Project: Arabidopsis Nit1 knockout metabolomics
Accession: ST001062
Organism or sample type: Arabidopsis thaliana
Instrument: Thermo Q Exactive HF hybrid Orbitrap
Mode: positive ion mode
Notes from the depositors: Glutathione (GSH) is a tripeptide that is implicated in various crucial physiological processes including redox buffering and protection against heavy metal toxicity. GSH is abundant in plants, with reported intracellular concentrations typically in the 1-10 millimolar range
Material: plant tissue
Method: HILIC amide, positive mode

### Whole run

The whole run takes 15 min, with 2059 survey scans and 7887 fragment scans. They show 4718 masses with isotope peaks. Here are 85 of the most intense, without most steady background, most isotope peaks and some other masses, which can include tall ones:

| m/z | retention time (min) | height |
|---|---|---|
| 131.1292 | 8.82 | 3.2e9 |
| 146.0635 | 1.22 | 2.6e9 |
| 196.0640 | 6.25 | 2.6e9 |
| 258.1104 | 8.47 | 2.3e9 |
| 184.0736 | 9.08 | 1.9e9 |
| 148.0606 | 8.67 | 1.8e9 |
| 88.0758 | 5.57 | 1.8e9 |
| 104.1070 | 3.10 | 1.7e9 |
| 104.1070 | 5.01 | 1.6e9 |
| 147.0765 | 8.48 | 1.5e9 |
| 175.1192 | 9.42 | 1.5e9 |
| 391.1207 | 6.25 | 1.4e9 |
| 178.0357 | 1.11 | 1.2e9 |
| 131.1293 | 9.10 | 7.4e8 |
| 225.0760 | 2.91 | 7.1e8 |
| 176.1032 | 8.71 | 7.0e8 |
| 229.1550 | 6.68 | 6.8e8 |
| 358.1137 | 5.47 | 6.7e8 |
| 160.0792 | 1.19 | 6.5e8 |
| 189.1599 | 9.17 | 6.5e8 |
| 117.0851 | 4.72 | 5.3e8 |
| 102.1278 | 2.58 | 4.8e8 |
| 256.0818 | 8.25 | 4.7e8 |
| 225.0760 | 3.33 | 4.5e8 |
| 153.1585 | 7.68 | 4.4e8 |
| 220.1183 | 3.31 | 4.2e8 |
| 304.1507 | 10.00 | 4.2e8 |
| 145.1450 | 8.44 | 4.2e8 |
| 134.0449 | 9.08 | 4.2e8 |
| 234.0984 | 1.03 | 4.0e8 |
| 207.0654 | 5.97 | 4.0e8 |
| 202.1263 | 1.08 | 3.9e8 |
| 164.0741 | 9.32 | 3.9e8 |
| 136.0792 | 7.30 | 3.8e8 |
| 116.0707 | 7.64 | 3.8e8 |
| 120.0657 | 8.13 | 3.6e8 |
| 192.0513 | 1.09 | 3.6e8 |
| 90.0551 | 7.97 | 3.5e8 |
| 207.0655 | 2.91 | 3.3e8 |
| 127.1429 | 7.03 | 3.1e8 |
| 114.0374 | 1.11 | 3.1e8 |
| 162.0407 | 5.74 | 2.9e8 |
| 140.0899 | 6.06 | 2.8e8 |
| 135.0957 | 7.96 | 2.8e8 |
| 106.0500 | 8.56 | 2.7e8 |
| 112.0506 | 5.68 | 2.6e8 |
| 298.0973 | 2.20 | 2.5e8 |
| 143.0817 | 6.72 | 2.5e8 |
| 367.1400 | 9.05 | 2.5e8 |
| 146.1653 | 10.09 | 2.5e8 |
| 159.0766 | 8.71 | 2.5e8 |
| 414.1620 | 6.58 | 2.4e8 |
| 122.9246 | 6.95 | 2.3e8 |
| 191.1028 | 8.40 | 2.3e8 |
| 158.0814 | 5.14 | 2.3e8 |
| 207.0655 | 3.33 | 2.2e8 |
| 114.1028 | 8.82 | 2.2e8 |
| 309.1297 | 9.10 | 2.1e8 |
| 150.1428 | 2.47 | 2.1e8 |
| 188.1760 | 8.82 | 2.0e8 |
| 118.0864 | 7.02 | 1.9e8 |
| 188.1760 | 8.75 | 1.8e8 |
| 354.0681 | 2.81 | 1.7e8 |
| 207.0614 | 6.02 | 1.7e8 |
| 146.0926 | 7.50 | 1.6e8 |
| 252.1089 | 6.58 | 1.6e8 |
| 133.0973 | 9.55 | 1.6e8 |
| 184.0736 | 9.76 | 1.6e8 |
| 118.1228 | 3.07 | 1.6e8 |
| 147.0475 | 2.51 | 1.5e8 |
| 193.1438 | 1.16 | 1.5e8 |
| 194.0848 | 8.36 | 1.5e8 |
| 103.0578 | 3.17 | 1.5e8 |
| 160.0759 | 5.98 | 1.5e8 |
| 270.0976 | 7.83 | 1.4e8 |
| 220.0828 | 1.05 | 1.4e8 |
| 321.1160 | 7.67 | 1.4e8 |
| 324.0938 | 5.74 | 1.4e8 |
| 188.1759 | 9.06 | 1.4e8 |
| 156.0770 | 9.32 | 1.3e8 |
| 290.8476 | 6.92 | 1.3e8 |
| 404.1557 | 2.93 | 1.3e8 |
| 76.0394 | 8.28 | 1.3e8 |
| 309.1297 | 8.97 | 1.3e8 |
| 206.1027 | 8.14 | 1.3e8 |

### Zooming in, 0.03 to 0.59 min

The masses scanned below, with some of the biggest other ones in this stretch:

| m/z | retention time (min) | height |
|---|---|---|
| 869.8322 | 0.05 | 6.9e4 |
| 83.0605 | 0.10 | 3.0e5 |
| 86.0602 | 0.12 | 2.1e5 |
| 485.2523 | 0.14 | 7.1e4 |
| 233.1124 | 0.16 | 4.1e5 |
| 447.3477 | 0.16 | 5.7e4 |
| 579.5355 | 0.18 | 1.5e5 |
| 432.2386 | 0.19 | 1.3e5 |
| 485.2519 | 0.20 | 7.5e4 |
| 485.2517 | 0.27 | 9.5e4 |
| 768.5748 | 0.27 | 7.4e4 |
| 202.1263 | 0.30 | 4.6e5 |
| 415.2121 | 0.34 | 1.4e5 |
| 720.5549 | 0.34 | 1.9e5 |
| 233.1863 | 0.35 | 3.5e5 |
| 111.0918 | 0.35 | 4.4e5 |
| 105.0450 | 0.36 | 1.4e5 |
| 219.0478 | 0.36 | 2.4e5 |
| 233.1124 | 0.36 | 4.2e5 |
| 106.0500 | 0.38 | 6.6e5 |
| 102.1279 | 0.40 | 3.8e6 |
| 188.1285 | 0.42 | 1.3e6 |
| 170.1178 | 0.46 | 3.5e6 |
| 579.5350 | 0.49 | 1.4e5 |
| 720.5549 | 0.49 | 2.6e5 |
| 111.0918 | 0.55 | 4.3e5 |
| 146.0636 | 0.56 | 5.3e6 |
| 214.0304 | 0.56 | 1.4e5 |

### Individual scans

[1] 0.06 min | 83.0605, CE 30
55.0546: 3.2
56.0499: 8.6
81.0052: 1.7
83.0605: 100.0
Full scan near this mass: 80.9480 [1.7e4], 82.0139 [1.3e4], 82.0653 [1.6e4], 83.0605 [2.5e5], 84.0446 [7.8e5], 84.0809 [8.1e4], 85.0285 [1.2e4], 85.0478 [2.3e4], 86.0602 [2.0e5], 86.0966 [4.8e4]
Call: Ion C4H7N2+, likely [M+H]+ of C4H6N2; structure open.
Fragment ions:
- 83.0605 precursor
- 56.0499 C3H6N+ loss of HCN
Possible structures for C4H6N2 [M+H]+ (probability):
- Fomepizole, Cc1cn[nH]c1 (0.18)
- 1-Methylimidazole, Cn1ccnc1 (0.06)
- 4-methylimidazole, Cc1cnc[nH]1 (0.05)
- not listed (0.71)

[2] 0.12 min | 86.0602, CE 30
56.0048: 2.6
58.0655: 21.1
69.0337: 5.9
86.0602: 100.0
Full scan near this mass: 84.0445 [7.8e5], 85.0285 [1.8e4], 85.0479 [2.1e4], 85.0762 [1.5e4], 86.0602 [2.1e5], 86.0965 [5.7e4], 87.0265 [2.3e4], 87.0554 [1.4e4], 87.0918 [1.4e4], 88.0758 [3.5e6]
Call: Composition C4H8NO+; not identified further.
Fragment ions:
- 86.0602 precursor
- 69.0337 C4H5O+ loss of NH3
- 58.0655 C3H8N+ loss of CO
Possible structures for C4H7NO [M+H]+ (probability):
- 1,3-dimethylaziridin-2-one, CC1C(=O)N1C (0.28)
- Methacrylamide, C=C(C)C(N)=O (0.13)
- 3-ethylaziridin-2-one, CCC1NC1=O (0.08)
- 3-aminobut-3-en-2-one, C=C(N)C(C)=O (0.06)
- not listed (0.45)

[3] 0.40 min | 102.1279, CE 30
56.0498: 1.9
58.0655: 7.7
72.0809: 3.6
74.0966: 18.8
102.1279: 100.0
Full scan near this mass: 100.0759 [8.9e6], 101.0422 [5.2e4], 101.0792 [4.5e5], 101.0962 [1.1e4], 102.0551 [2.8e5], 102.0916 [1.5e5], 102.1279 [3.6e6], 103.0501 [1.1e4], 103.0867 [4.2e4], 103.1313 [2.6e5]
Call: Ion C6H16N+, likely [M+H]+ of C6H15N; structure open. Likely class: Organonitrogen compounds.
Fragment ions:
- 102.1279 precursor
- 74.0966 C4H12N+ loss of C2H4
- 72.0809 C4H10N+ loss of C2H6
- 58.0655 C3H8N+ loss of C3H8
Possible structures for C6H15N [M+H]+ (probability):
- Triethylamine, CCN(CC)CC (0.45)
- not listed (0.55)

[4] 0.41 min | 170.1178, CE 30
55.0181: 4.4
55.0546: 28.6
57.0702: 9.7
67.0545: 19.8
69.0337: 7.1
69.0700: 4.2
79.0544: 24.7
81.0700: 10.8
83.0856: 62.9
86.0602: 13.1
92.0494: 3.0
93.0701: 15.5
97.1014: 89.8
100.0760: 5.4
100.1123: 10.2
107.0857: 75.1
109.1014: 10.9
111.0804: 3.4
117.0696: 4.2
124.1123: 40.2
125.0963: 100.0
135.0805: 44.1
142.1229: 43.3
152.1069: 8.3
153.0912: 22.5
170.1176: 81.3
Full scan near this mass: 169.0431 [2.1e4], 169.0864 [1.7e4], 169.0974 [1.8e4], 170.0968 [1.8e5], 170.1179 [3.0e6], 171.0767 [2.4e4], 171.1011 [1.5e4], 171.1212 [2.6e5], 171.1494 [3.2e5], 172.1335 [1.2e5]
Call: Composition C9H16NO2+; not identified further.
Fragment ions:
- 170.1176 precursor
- 153.0912 C9H13O2+ loss of NH3
- 152.1069 C9H14NO+ loss of H2O
- 142.1229 C8H16NO+ loss of CO
- 135.0805 C9H11O+ loss of H2O + NH3
- 125.0963 C8H13O+ loss of CH3NO
- 124.1123 C8H14N+ loss of CH2O2
- 117.0696 C9H9+ loss of 2 H2O + NH3
- 109.1014 C8H13+ loss of CH3NO2
- 107.0857 C8H11+ loss of CH5NO2
- 100.1123 C6H14N+ loss of C3H2O2
- 100.0760 C5H10NO+ loss of C4H6O
- 97.1014 C7H13+ loss of C2H3NO2
- 93.0701 C7H9+ loss of C2H7NO2
- 86.0602 C4H8NO+ loss of C5H8O
- 83.0856 C6H11+ loss of C3H5NO2
- 81.0700 C6H9+ loss of C3H7NO2
- 79.0544 C6H7+ loss of C3H9NO2
- 69.0700 C5H9+
- 69.0337 C4H5O+
- 67.0545 C5H7+
- 57.0702 C4H9+
- 55.0546 C4H7+
- 55.0181 C3H3O+

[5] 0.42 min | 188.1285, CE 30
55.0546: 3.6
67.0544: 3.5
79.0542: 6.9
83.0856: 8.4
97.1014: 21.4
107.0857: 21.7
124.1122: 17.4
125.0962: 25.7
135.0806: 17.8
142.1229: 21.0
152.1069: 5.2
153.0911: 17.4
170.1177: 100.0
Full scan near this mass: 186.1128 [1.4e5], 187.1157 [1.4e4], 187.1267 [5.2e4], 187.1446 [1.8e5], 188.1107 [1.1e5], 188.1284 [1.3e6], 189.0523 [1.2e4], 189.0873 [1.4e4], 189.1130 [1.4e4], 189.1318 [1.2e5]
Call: Ion C9H18NO3+, likely [M+H]+ of C9H17NO3; structure open. Likely class: Fatty Acyls.
Fragment ions:
- 170.1177 C9H16NO2+ loss of H2O
- 153.0911 C9H13O2+ loss of H2O + NH3
- 152.1069 C9H14NO+ loss of 2 H2O
- 142.1229 C8H16NO+ loss of CH2O2
- 135.0806 C9H11O+ loss of 2 H2O + NH3
- 125.0962 C8H13O+ loss of CH5NO2
- 124.1122 C8H14N+ loss of CH2O2 + H2O
- 107.0857 C8H11+
- 97.1014 C7H13+ loss of C2H5NO3
- 83.0856 C6H11+
- 79.0542 C6H7+
Possible structures for C9H17NO3 [M+H]+ (probability):
- 9-amino-9-oxononanoic acid, NC(=O)CCCCCCCC(=O)O (0.35)
- 8-amino-7-oxononanoic acid, CC(N)C(=O)CCCCCC(=O)O (0.07)
- 8-amino-2-methyl-8-oxooctanoic acid, CC(CCCCCC(N)=O)C(=O)O (0.05)
- not listed (0.53)

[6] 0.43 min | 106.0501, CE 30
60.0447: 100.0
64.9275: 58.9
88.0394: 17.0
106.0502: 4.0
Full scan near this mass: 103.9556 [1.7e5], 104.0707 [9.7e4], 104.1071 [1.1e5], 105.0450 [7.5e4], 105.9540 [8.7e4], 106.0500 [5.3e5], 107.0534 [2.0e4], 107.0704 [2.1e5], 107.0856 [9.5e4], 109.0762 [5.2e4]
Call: Ion C3H8NO3+, likely [M+H]+ of C3H7NO3; structure open. Likely class: Carboxylic acids and derivatives.
Fragment ions:
- 106.0502 precursor
- 88.0394 C3H6NO2+ loss of H2O
- 60.0447 C2H6NO+ loss of CH2O2
Possible structures for C3H7NO3 [M+H]+ (probability):
- SERINE, NC(CO)C(=O)O (0.41)
- not listed (0.59)

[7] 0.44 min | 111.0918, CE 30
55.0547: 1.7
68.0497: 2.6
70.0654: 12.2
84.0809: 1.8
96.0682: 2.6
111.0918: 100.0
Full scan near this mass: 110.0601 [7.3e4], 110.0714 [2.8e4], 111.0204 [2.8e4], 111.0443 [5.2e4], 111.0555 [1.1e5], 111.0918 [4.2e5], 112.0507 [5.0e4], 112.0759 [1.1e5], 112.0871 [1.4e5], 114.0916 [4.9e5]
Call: Composition C6H11N2+; not identified further.
Fragment ions:
- 111.0918 precursor
- 84.0809 C5H10N+ loss of HCN
- 70.0654 C4H8N+ loss of C2H3N
- 68.0497 C4H6N+ loss of C2H5N
- 55.0547 C4H7+ loss of C2H4N2

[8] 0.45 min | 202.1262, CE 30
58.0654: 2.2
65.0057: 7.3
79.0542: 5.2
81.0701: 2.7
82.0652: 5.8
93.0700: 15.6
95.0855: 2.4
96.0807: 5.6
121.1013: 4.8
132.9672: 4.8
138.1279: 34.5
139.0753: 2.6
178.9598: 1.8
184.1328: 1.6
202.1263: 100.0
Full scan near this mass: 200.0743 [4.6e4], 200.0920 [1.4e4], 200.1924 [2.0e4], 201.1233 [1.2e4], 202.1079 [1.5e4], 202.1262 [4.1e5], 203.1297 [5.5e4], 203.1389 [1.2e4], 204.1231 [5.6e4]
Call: Level 2: 9-methanesulfinylnonanenitrile | C10H19NOS | [M+H]+ | CS(=O)CCCCCCCCC#N A positional isomer or stereoisomer could give the same spectrum. Class: Organosulfur compounds > Sulfoxides.
Fragment ions:
- 202.1263 precursor
- 138.1279 C9H16N+ loss of CH4OS
- 121.1013 C9H13+
- 96.0807 C6H10N+
- 95.0855 C7H11+
- 93.0700 C7H9+
- 82.0652 C5H8N+
- 81.0701 C6H9+
- 79.0542 C6H7+

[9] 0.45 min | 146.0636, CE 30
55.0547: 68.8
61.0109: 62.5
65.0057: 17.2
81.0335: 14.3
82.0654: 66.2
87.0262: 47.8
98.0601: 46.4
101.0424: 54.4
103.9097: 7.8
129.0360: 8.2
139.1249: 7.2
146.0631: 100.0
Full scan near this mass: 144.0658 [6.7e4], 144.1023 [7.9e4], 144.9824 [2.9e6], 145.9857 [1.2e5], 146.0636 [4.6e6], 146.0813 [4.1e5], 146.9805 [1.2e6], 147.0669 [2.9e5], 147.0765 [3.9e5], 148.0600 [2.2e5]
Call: Composition C6H12NOS+; not identified further. Likely class: Sulfoxides.
Fragment ions:
- 146.0631 precursor
- 101.0424 C5H9S+ loss of CH3NO
- 98.0601 C5H8NO+ loss of CH4S
- 87.0262 C4H7S+ loss of C2H5NO
- 82.0654 C5H8N+ loss of CH4OS
- 81.0335 C5H5O+
- 65.0057 CH5OS+ loss of C5H7N
- 61.0109 C2H5S+ loss of C4H7NO
- 55.0547 C4H7+ loss of C2H5NOS

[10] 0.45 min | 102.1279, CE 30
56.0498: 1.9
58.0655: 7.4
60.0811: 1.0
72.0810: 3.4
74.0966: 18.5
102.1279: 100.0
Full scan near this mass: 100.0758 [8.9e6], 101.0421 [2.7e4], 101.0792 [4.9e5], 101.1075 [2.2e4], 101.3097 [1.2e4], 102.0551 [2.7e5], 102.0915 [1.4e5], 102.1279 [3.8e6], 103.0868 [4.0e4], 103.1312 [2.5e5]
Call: Ion C6H16N+, likely [M+H]+ of C6H15N; structure open. Likely class: Organonitrogen compounds.
Fragment ions:
- 102.1279 precursor
- 74.0966 C4H12N+ loss of C2H4
- 72.0810 C4H10N+ loss of C2H6
- 60.0811 C3H10N+ loss of C3H6
- 58.0655 C3H8N+ loss of C3H8
Possible structures for C6H15N [M+H]+ (probability):
- Triethylamine, CCN(CC)CC (0.45)
- not listed (0.55)

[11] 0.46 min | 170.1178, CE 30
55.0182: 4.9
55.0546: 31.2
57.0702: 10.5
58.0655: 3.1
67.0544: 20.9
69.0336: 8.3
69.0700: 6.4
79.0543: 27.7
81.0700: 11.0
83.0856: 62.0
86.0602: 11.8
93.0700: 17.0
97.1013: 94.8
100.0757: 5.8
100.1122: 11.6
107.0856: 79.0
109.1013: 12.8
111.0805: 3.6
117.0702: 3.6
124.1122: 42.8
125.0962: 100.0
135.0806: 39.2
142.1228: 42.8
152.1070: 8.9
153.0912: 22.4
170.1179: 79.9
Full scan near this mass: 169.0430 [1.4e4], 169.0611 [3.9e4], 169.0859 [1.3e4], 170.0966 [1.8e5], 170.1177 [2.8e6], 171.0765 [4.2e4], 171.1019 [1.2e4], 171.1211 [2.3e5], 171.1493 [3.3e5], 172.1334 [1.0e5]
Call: Composition C9H16NO2+; not identified further.
Fragment ions:
- 170.1179 precursor
- 153.0912 C9H13O2+ loss of NH3
- 152.1070 C9H14NO+ loss of H2O
- 142.1228 C8H16NO+ loss of CO
- 135.0806 C9H11O+ loss of H2O + NH3
- 125.0962 C8H13O+ loss of CH3NO
- 124.1122 C8H14N+ loss of CH2O2
- 109.1013 C8H13+ loss of CH3NO2
- 107.0856 C8H11+ loss of CH5NO2
- 100.1122 C6H14N+ loss of C3H2O2
- 100.0757 C5H10NO+ loss of C4H6O
- 97.1013 C7H13+ loss of C2H3NO2
- 93.0700 C7H9+ loss of C2H7NO2
- 86.0602 C4H8NO+ loss of C5H8O
- 83.0856 C6H11+ loss of C3H5NO2
- 81.0700 C6H9+ loss of C3H7NO2
- 79.0543 C6H7+ loss of C3H9NO2
- 69.0700 C5H9+
- 69.0336 C4H5O+
- 67.0544 C5H7+
- 57.0702 C4H9+
- 55.0546 C4H7+
- 55.0182 C3H3O+

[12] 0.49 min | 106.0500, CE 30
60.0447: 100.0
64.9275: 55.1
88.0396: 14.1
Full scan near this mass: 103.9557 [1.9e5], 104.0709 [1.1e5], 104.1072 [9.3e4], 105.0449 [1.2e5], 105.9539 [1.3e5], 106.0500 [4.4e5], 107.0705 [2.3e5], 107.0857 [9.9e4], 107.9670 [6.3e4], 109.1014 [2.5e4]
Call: Ion C3H8NO3+, likely [M+H]+ of C3H7NO3; structure open. Likely class: Carboxylic acids and derivatives.
Fragment ions:
- 88.0396 C3H6NO2+ loss of H2O
- 60.0447 C2H6NO+ loss of CH2O2
Possible structures for C3H7NO3 [M+H]+ (probability):
- SERINE, NC(CO)C(=O)O (0.41)
- not listed (0.59)

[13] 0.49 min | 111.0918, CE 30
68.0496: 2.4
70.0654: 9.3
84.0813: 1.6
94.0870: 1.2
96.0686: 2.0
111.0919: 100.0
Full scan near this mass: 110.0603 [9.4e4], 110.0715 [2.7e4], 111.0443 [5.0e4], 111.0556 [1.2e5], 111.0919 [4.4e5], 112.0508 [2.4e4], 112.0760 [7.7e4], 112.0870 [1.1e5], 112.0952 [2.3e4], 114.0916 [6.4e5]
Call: Composition C6H11N2+; not identified further.
Fragment ions:
- 111.0919 precursor
- 84.0813 C5H10N+ loss of HCN
- 70.0654 C4H8N+ loss of C2H3N
- 68.0496 C4H6N+ loss of C2H5N

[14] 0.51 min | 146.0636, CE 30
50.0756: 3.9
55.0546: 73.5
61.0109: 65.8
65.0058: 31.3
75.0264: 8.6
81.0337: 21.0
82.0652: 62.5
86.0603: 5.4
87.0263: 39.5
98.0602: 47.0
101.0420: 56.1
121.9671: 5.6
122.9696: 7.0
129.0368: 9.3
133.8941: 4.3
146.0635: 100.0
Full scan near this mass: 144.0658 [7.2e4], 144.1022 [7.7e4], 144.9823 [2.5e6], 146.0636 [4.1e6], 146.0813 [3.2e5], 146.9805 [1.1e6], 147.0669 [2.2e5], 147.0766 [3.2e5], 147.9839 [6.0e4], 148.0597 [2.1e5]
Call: Composition C6H12NOS+; not identified further. Likely class: Sulfoxides.
Fragment ions:
- 146.0635 precursor
- 129.0368 C6H9OS+ loss of NH3
- 101.0420 C5H9S+ loss of CH3NO
- 98.0602 C5H8NO+ loss of CH4S
- 87.0263 C4H7S+ loss of C2H5NO
- 86.0603 C4H8NO+ loss of C2H4S
- 82.0652 C5H8N+ loss of CH4OS
- 81.0337 C5H5O+
- 75.0264 C3H7S+ loss of C3H5NO
- 65.0058 CH5OS+ loss of C5H7N
- 61.0109 C2H5S+ loss of C4H7NO
- 55.0546 C4H7+ loss of C2H5NOS

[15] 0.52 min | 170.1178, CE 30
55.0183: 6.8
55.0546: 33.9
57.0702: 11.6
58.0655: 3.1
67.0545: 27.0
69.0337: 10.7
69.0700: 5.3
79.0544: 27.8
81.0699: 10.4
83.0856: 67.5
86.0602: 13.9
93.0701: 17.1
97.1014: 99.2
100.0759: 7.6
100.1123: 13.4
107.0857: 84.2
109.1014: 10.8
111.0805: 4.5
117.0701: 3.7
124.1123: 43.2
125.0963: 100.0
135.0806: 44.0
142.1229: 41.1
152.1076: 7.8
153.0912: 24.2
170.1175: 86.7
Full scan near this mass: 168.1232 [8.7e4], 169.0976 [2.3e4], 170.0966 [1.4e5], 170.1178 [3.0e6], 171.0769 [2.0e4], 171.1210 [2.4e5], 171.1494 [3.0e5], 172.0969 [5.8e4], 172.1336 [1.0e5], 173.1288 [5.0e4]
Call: Composition C9H16NO2+; not identified further.
Fragment ions:
- 170.1175 precursor
- 153.0912 C9H13O2+ loss of NH3
- 152.1076 C9H14NO+ loss of H2O
- 142.1229 C8H16NO+ loss of CO
- 135.0806 C9H11O+ loss of H2O + NH3
- 125.0963 C8H13O+ loss of CH3NO
- 124.1123 C8H14N+ loss of CH2O2
- 111.0805 C7H11O+ loss of C2H5NO
- 109.1014 C8H13+ loss of CH3NO2
- 107.0857 C8H11+ loss of CH5NO2
- 100.1123 C6H14N+ loss of C3H2O2
- 100.0759 C5H10NO+ loss of C4H6O
- 97.1014 C7H13+ loss of C2H3NO2
- 93.0701 C7H9+ loss of C2H7NO2
- 86.0602 C4H8NO+ loss of C5H8O
- 83.0856 C6H11+ loss of C3H5NO2
- 81.0699 C6H9+ loss of C3H7NO2
- 79.0544 C6H7+ loss of C3H9NO2
- 69.0700 C5H9+
- 69.0337 C4H5O+
- 67.0545 C5H7+
- 57.0702 C4H9+
- 55.0546 C4H7+
- 55.0183 C3H3O+

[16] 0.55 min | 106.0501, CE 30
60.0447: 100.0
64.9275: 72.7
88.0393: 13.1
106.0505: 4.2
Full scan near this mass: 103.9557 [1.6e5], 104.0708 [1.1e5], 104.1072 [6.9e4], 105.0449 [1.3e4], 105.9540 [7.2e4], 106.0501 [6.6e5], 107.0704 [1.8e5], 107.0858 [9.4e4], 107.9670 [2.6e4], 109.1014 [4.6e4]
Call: Ion C3H8NO3+, likely [M+H]+ of C3H7NO3; structure open. Likely class: Carboxylic acids and derivatives.
Fragment ions:
- 106.0505 precursor
- 88.0393 C3H6NO2+ loss of H2O
- 60.0447 C2H6NO+ loss of CH2O2
Possible structures for C3H7NO3 [M+H]+ (probability):
- SERINE, NC(CO)C(=O)O (0.41)
- not listed (0.59)

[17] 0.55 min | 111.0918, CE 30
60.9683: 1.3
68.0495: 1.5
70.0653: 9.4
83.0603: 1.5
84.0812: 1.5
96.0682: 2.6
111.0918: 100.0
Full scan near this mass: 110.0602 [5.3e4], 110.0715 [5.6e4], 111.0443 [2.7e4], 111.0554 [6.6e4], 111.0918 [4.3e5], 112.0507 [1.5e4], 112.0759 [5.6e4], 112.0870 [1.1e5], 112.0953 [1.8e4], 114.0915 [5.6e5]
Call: Composition C6H11N2+; not identified further.
Fragment ions:
- 111.0918 precursor
- 84.0812 C5H10N+ loss of HCN
- 83.0603 C4H7N2+ loss of C2H4
- 70.0653 C4H8N+ loss of C2H3N
- 68.0495 C4H6N+ loss of C2H5N

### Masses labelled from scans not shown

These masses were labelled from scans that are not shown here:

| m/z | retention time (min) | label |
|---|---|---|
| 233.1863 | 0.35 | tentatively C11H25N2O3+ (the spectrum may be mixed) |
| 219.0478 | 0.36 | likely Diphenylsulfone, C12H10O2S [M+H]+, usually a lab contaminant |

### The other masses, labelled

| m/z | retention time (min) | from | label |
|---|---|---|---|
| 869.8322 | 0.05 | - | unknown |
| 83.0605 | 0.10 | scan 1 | probably C4H6N2 [M+H]+ |
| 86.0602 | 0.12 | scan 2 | C4H8NO+ |
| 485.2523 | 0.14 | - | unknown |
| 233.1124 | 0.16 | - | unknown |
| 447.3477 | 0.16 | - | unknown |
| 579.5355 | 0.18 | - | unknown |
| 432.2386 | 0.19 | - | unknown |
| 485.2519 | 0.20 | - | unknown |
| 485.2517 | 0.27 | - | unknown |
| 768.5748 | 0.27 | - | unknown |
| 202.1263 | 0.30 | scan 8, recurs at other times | putatively 9-methanesulfinylnonanenitrile, C10H19NOS [M+H]+ (perhaps background, or a peak's tail) |
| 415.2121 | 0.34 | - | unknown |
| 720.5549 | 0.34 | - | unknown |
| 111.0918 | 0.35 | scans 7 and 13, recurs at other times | C6H11N2+ (perhaps background, or a peak's tail) |
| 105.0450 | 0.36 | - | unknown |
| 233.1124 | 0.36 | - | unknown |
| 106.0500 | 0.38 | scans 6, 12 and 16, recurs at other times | probably C3H7NO3 [M+H]+ (perhaps background, or a peak's tail) |
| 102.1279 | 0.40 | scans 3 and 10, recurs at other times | probably C6H15N [M+H]+ (perhaps background, or a peak's tail) |
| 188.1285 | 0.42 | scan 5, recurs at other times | probably C9H17NO3 [M+H]+ (perhaps background, or a peak's tail) |
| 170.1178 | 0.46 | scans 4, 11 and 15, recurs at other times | C9H16NO2+ (perhaps background, or a peak's tail) |
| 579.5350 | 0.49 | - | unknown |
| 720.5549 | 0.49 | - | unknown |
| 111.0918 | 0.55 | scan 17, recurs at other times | C6H11N2+ (perhaps background, or a peak's tail) |
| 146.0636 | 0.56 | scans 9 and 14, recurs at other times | C6H12NOS+ (perhaps background, or a peak's tail) |
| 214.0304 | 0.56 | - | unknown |